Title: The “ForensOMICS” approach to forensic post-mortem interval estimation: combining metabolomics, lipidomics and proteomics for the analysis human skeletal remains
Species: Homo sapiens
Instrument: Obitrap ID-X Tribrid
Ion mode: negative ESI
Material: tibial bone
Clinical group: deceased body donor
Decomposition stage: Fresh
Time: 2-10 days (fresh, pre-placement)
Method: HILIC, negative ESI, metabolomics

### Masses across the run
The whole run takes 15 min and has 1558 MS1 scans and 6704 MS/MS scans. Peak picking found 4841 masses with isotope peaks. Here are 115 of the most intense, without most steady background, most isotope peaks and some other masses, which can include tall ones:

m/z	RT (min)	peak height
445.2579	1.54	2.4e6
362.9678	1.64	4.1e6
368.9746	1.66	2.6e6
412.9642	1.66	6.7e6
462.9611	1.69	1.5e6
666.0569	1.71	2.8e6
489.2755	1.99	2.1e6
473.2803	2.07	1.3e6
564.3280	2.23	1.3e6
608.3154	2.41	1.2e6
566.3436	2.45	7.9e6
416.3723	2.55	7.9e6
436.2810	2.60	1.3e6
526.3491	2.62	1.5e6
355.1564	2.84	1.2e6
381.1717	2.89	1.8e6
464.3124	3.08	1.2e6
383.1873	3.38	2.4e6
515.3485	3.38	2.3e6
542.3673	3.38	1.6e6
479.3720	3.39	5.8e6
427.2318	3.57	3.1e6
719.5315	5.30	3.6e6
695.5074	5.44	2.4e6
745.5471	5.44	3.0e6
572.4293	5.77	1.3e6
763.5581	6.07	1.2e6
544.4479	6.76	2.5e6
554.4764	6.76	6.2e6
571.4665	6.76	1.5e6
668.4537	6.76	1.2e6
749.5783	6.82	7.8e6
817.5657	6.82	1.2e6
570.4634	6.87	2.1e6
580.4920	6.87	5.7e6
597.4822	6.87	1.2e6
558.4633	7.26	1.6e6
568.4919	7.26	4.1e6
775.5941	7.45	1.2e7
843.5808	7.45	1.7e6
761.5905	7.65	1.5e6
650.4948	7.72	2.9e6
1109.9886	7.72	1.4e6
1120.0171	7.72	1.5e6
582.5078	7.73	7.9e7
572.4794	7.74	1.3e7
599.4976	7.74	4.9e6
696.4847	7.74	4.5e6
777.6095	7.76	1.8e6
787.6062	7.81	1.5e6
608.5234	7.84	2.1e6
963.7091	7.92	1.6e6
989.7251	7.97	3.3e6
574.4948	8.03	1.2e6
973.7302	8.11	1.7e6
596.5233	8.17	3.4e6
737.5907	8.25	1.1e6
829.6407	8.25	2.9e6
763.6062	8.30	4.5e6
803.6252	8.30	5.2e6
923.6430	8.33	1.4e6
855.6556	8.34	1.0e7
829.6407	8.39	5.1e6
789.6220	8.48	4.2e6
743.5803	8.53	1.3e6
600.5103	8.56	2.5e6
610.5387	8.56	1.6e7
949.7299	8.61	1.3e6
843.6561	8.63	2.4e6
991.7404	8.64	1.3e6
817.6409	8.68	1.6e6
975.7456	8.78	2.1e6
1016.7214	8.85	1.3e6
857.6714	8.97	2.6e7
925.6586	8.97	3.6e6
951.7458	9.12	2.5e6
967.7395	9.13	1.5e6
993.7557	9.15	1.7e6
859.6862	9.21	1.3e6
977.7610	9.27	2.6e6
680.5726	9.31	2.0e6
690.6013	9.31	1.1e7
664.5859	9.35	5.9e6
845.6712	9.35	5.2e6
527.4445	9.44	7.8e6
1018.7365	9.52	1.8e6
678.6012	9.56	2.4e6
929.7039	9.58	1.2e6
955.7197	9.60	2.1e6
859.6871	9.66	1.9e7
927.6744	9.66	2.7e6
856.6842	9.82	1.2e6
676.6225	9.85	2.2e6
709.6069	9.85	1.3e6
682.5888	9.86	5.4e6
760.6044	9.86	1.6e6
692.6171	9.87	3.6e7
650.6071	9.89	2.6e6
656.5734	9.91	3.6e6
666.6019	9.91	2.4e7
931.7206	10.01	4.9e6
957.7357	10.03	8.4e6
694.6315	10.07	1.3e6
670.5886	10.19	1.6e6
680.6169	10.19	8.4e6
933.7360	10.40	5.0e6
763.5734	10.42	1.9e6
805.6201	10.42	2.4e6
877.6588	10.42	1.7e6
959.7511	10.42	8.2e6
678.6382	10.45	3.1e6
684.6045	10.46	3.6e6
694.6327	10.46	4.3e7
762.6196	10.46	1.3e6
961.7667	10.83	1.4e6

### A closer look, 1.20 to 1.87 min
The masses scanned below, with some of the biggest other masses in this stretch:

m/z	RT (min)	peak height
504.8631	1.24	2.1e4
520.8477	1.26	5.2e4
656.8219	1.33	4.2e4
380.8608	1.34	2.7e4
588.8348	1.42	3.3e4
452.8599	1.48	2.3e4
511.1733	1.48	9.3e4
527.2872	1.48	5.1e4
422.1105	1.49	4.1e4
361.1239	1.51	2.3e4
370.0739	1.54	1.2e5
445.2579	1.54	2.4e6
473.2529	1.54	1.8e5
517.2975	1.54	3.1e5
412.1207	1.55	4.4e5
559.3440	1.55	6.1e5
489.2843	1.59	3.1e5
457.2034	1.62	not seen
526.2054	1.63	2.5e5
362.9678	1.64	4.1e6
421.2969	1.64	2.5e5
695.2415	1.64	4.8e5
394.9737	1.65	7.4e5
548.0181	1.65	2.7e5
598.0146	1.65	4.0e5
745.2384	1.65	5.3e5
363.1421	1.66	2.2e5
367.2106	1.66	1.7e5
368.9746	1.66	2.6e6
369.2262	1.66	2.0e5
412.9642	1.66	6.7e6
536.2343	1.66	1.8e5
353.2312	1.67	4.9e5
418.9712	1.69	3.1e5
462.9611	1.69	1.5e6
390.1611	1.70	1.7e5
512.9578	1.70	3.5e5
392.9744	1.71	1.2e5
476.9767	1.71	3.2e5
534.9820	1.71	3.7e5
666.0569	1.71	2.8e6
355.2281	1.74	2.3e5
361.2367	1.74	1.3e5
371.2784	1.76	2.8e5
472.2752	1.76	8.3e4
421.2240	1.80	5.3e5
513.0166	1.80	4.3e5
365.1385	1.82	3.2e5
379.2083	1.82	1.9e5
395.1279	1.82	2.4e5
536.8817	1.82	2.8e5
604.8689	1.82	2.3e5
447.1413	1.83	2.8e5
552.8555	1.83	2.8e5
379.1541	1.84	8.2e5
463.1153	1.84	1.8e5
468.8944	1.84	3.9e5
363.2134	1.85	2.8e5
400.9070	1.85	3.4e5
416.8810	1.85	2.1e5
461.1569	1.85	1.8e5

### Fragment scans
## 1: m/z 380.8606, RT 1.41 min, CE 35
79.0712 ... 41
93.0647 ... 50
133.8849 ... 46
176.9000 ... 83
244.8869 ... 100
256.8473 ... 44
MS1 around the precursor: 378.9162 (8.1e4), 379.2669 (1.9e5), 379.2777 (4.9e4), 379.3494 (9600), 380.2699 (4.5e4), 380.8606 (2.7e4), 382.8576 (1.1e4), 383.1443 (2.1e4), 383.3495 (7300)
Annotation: Reads as inorganic or metal-containing ion. The spectrum may be mixed.

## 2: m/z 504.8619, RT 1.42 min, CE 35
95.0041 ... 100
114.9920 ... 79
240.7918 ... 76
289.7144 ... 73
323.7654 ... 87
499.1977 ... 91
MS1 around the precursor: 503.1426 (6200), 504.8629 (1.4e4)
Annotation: Reads as inorganic or metal-containing ion. A better scan would help confirm this.

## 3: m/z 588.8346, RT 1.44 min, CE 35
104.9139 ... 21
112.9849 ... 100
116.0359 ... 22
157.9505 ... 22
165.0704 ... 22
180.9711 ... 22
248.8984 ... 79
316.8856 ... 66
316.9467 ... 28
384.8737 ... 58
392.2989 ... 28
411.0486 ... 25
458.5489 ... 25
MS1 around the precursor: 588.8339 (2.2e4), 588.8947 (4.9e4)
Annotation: Reads as inorganic or metal-containing ion. The spectrum may be mixed.

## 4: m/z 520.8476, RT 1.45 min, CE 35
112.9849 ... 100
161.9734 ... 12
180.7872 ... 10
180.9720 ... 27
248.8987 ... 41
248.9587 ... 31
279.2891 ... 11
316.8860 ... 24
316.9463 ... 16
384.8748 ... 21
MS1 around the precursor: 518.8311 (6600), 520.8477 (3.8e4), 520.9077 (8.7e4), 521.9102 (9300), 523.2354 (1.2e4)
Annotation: Reads as inorganic or metal-containing ion. The spectrum may be mixed.

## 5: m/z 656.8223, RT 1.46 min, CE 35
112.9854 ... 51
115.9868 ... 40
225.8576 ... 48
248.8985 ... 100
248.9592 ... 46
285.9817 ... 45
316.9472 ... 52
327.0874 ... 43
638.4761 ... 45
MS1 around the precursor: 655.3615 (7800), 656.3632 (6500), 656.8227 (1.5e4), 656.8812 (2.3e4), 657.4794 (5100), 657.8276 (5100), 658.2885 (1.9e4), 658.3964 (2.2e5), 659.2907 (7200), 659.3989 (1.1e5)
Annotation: Reads as inorganic or metal-containing ion. The spectrum may be mixed.

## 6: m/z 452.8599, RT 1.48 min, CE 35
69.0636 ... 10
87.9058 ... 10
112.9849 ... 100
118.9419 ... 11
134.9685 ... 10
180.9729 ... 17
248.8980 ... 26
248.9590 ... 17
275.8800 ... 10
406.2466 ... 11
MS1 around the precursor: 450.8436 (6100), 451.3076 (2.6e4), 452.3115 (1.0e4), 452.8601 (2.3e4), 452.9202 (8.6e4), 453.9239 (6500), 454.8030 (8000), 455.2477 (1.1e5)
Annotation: Reads as inorganic or metal-containing ion. The spectrum may be mixed.

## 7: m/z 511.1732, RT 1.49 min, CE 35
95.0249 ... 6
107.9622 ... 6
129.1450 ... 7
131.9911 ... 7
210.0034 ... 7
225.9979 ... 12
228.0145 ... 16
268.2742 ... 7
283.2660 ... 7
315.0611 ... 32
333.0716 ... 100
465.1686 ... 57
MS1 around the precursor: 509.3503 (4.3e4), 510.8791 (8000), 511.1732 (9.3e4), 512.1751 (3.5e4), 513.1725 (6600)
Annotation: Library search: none. Candidate ion formulas, none certain: C23H31N2O9S- 0.21. Precursor loses CH2O2 to 465.1686.

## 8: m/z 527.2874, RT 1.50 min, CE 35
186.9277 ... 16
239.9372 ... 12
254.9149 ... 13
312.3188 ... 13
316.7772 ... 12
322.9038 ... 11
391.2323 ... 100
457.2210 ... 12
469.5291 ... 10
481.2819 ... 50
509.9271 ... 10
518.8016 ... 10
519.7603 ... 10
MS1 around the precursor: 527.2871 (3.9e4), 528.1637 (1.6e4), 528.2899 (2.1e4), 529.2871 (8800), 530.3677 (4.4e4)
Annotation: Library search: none. Candidate ion formulas, none certain: C27H43O10- 0.20. Precursor loses CH2O2 to 481.2819.

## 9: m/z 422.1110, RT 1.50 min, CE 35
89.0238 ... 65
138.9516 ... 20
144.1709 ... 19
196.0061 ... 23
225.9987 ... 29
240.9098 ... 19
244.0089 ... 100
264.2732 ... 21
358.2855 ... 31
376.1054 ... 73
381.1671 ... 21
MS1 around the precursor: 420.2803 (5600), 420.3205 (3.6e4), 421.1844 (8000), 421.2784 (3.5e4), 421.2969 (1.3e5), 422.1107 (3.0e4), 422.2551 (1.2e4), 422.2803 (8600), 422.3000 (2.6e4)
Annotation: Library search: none. Candidate ion formulas, none certain: C20H24NO5S2- 0.26; C16H24NO10S- 0.22. Precursor loses CH2O2 to 376.1054. The spectrum may be mixed.

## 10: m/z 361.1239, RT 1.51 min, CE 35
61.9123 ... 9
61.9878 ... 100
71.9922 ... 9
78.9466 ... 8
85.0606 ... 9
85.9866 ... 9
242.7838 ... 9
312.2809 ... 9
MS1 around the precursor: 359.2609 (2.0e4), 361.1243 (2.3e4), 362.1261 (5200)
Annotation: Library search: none. Candidate ion formulas, none certain: C14H21N2O9- 0.16.

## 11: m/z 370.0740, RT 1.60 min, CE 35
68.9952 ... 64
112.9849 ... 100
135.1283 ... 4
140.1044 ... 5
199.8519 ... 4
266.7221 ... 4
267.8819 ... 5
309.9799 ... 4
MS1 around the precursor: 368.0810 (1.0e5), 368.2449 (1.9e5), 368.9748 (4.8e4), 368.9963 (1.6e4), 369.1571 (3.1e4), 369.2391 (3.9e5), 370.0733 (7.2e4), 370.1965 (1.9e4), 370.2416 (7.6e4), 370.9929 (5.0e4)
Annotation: Reads as inorganic or metal-containing ion. The spectrum may be mixed.

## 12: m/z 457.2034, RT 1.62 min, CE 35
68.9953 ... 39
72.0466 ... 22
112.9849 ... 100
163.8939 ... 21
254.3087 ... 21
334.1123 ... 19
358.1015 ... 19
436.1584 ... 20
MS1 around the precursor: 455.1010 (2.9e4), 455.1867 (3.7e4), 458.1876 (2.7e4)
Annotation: Tentative composition C20H38ClO7S-. Another ion of the same compound would help confirm this. Much of the strong signal is not assigned to this ion.

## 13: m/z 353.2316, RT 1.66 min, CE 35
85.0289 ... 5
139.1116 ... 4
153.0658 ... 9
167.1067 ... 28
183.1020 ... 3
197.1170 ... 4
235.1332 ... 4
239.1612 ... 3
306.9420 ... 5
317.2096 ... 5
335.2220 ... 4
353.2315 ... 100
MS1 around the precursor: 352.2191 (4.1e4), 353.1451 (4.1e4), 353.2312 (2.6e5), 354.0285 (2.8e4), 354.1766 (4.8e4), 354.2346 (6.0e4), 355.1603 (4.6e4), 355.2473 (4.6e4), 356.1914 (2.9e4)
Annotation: C20H33O5-; most likely C20H34O5 as [M-H]-. No structure assigned.
Fragment ions: 85.0289 C4H5O2-; 139.1116 C9H15O-; 167.1067 C10H15O2-; 183.1020 C10H15O3-; 197.1170 C11H17O3-; 235.1332 C14H19O3-; 317.2096 C20H29O3-; 335.2220 C20H31O4-; 353.2315 C20H33O5- (precursor)

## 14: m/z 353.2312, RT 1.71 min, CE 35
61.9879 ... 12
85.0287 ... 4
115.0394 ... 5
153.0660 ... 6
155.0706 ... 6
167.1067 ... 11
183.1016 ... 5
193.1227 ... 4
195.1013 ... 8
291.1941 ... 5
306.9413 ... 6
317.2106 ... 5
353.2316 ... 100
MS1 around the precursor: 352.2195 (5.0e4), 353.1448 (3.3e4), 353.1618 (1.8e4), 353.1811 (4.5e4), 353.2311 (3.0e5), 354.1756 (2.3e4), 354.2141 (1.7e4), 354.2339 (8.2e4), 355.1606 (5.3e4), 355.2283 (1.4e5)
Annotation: Ion formula C20H33O5-; adduct and structure open. A better scan would help confirm this.
Fragment ions: 85.0287 C4H5O2-; 115.0394 C5H7O3-; 155.0706 C8H11O3-; 167.1067 C10H15O2-; 183.1016 C10H15O3-; 193.1227 C12H17O2-; 195.1013 C11H15O3-; 291.1941 C18H27O3-; 317.2106 C20H29O3-; 353.2316 C20H33O5- (precursor)

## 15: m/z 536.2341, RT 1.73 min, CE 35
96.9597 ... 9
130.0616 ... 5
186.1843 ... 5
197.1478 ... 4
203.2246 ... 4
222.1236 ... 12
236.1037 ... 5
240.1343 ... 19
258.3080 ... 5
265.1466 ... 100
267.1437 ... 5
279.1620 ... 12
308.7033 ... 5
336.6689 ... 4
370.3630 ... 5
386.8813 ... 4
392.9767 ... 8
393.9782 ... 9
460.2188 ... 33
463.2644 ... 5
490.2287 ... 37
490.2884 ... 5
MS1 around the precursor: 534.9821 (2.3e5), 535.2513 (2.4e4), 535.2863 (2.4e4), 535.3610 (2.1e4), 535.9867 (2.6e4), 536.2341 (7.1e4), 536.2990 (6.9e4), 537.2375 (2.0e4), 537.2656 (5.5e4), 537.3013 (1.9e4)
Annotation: Ion formula C24H34N5O9-; adduct and structure open. A better scan would help confirm this. The spectrum may be mixed.
Fragment ions: 130.0616 C4H8N3O2-; 222.1236 C11H16N3O2-; 236.1037 C11H14N3O3-; 240.1343 C11H18N3O3-; 279.1620 C17H19N4-; 460.2188 C22H30N5O6-; 490.2287 C23H32N5O7-

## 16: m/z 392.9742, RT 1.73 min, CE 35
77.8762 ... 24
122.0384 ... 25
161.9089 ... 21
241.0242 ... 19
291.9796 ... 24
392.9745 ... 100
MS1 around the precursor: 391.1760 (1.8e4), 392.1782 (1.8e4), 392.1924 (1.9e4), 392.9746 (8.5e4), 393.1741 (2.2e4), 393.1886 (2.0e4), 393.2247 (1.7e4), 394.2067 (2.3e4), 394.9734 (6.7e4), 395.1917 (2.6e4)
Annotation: Reads as inorganic or metal-containing ion.

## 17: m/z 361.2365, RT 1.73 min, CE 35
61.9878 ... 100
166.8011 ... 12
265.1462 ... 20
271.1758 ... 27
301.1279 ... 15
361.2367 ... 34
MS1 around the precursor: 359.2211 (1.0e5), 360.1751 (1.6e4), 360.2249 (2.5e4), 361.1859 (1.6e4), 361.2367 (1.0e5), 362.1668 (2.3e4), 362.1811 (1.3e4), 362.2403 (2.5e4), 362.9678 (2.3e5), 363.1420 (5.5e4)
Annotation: Ion formula C22H33O4-; adduct and structure open. A better scan would help confirm this. Much of the strong signal is not assigned to this ion.

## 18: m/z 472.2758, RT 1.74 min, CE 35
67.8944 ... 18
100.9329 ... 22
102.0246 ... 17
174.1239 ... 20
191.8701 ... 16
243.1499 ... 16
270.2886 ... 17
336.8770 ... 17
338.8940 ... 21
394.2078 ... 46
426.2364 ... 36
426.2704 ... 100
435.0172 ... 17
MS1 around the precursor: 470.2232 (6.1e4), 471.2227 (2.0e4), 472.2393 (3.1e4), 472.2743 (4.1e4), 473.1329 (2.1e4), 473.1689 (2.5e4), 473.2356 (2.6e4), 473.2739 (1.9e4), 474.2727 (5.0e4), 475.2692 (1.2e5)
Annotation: Ion formula C21H38N5O7-; adduct and structure open. A better scan would help confirm this.
Fragment ions: 174.1239 C7H16N3O2-; 243.1499 C15H19N2O-; 394.2078 C18H28N5O5-; 426.2364 C19H32N5O6-; 426.2704 C20H36N5O5-

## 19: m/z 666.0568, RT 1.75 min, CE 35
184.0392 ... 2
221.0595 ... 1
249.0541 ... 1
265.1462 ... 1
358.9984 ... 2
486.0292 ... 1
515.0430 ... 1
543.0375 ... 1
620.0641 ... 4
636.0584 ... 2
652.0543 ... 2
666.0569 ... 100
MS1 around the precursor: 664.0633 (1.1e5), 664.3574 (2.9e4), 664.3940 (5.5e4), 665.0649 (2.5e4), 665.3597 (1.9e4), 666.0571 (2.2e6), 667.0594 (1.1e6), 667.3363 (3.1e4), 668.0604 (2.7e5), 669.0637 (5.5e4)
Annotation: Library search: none. No confident formula.

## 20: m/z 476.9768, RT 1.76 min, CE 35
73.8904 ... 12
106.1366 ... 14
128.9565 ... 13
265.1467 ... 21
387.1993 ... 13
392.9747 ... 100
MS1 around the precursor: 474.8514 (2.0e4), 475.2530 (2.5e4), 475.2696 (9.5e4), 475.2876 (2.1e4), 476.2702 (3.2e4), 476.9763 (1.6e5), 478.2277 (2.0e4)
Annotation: Reads as inorganic or metal-containing ion. A better scan would help confirm this.

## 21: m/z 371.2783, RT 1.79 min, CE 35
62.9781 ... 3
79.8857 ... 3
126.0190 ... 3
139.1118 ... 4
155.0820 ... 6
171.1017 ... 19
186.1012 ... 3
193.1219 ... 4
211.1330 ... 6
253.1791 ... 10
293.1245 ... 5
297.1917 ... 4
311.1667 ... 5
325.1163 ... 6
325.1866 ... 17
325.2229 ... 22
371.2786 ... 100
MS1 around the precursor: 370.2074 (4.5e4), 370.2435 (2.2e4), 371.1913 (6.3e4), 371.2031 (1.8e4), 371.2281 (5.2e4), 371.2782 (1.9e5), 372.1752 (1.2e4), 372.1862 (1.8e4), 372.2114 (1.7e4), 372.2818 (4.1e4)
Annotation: Ion formula C21H39O5-; adduct and structure open. A better scan would help confirm this.

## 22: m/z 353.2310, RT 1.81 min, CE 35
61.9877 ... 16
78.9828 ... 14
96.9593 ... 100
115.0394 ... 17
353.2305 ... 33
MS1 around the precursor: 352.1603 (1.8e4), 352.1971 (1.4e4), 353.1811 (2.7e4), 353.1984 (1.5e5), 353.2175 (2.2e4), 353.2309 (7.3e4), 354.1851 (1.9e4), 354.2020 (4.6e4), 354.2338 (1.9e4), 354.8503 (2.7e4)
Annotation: Ion formula C20H33O5-; adduct and structure open. A better scan would help confirm this. The spectrum may be mixed.

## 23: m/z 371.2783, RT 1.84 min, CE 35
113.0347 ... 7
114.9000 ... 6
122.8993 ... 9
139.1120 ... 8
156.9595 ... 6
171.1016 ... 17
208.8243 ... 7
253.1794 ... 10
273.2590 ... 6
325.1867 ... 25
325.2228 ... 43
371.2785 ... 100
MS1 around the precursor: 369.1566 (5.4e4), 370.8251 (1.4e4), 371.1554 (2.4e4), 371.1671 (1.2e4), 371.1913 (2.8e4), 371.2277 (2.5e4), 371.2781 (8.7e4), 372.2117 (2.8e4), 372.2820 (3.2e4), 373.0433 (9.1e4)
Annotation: Ion formula C21H39O5-; adduct and structure open. A better scan would help confirm this. The spectrum may be mixed.

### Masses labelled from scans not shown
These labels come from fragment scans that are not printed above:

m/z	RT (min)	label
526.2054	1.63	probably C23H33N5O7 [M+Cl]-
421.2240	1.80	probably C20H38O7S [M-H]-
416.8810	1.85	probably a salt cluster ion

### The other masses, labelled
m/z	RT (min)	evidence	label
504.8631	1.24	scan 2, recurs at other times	probably an inorganic or metal-containing ion (perhaps background, or a peak's tail)
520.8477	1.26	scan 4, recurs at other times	probably an inorganic or metal-containing ion (perhaps background, or a peak's tail)
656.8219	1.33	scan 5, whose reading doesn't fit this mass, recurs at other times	unknown (perhaps background, or a peak's tail)
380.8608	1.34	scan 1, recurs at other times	probably an inorganic or metal-containing ion (perhaps background, or a peak's tail)
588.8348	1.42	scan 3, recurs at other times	probably an inorganic or metal-containing ion (perhaps background, or a peak's tail)
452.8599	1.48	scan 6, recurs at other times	probably an inorganic or metal-containing ion (perhaps background, or a peak's tail)
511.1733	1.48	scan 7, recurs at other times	unknown (perhaps background, or a peak's tail)
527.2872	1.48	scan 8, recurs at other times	unknown (perhaps background, or a peak's tail)
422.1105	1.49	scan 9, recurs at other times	unknown (perhaps background, or a peak's tail)
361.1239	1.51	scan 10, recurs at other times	unknown (perhaps background, or a peak's tail)
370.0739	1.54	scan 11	probably an inorganic or metal-containing ion
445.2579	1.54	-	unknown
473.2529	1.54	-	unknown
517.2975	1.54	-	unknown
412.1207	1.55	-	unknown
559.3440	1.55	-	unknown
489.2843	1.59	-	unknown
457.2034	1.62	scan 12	tentatively C20H38ClO7S- (the spectrum may be mixed) (not in the survey scan, so doubtful)
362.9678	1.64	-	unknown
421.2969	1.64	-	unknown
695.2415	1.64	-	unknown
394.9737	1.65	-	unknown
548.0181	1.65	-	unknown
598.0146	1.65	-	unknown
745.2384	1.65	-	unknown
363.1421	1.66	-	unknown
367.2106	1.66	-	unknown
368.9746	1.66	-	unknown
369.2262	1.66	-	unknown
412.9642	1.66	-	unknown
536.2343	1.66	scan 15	probably C24H34N5O9- (the spectrum may be mixed)
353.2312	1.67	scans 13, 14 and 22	probably C20H34O5 [M-H]-
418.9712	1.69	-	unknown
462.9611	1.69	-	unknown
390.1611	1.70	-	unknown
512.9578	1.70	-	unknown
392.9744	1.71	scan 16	probably an inorganic or metal-containing ion
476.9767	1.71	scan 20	probably an inorganic or metal-containing ion
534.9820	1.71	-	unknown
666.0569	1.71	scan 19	unknown
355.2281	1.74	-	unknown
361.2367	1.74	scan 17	probably C22H33O4- (the spectrum may be mixed)
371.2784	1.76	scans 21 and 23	probably C21H39O5-
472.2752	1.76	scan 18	probably C21H38N5O7-
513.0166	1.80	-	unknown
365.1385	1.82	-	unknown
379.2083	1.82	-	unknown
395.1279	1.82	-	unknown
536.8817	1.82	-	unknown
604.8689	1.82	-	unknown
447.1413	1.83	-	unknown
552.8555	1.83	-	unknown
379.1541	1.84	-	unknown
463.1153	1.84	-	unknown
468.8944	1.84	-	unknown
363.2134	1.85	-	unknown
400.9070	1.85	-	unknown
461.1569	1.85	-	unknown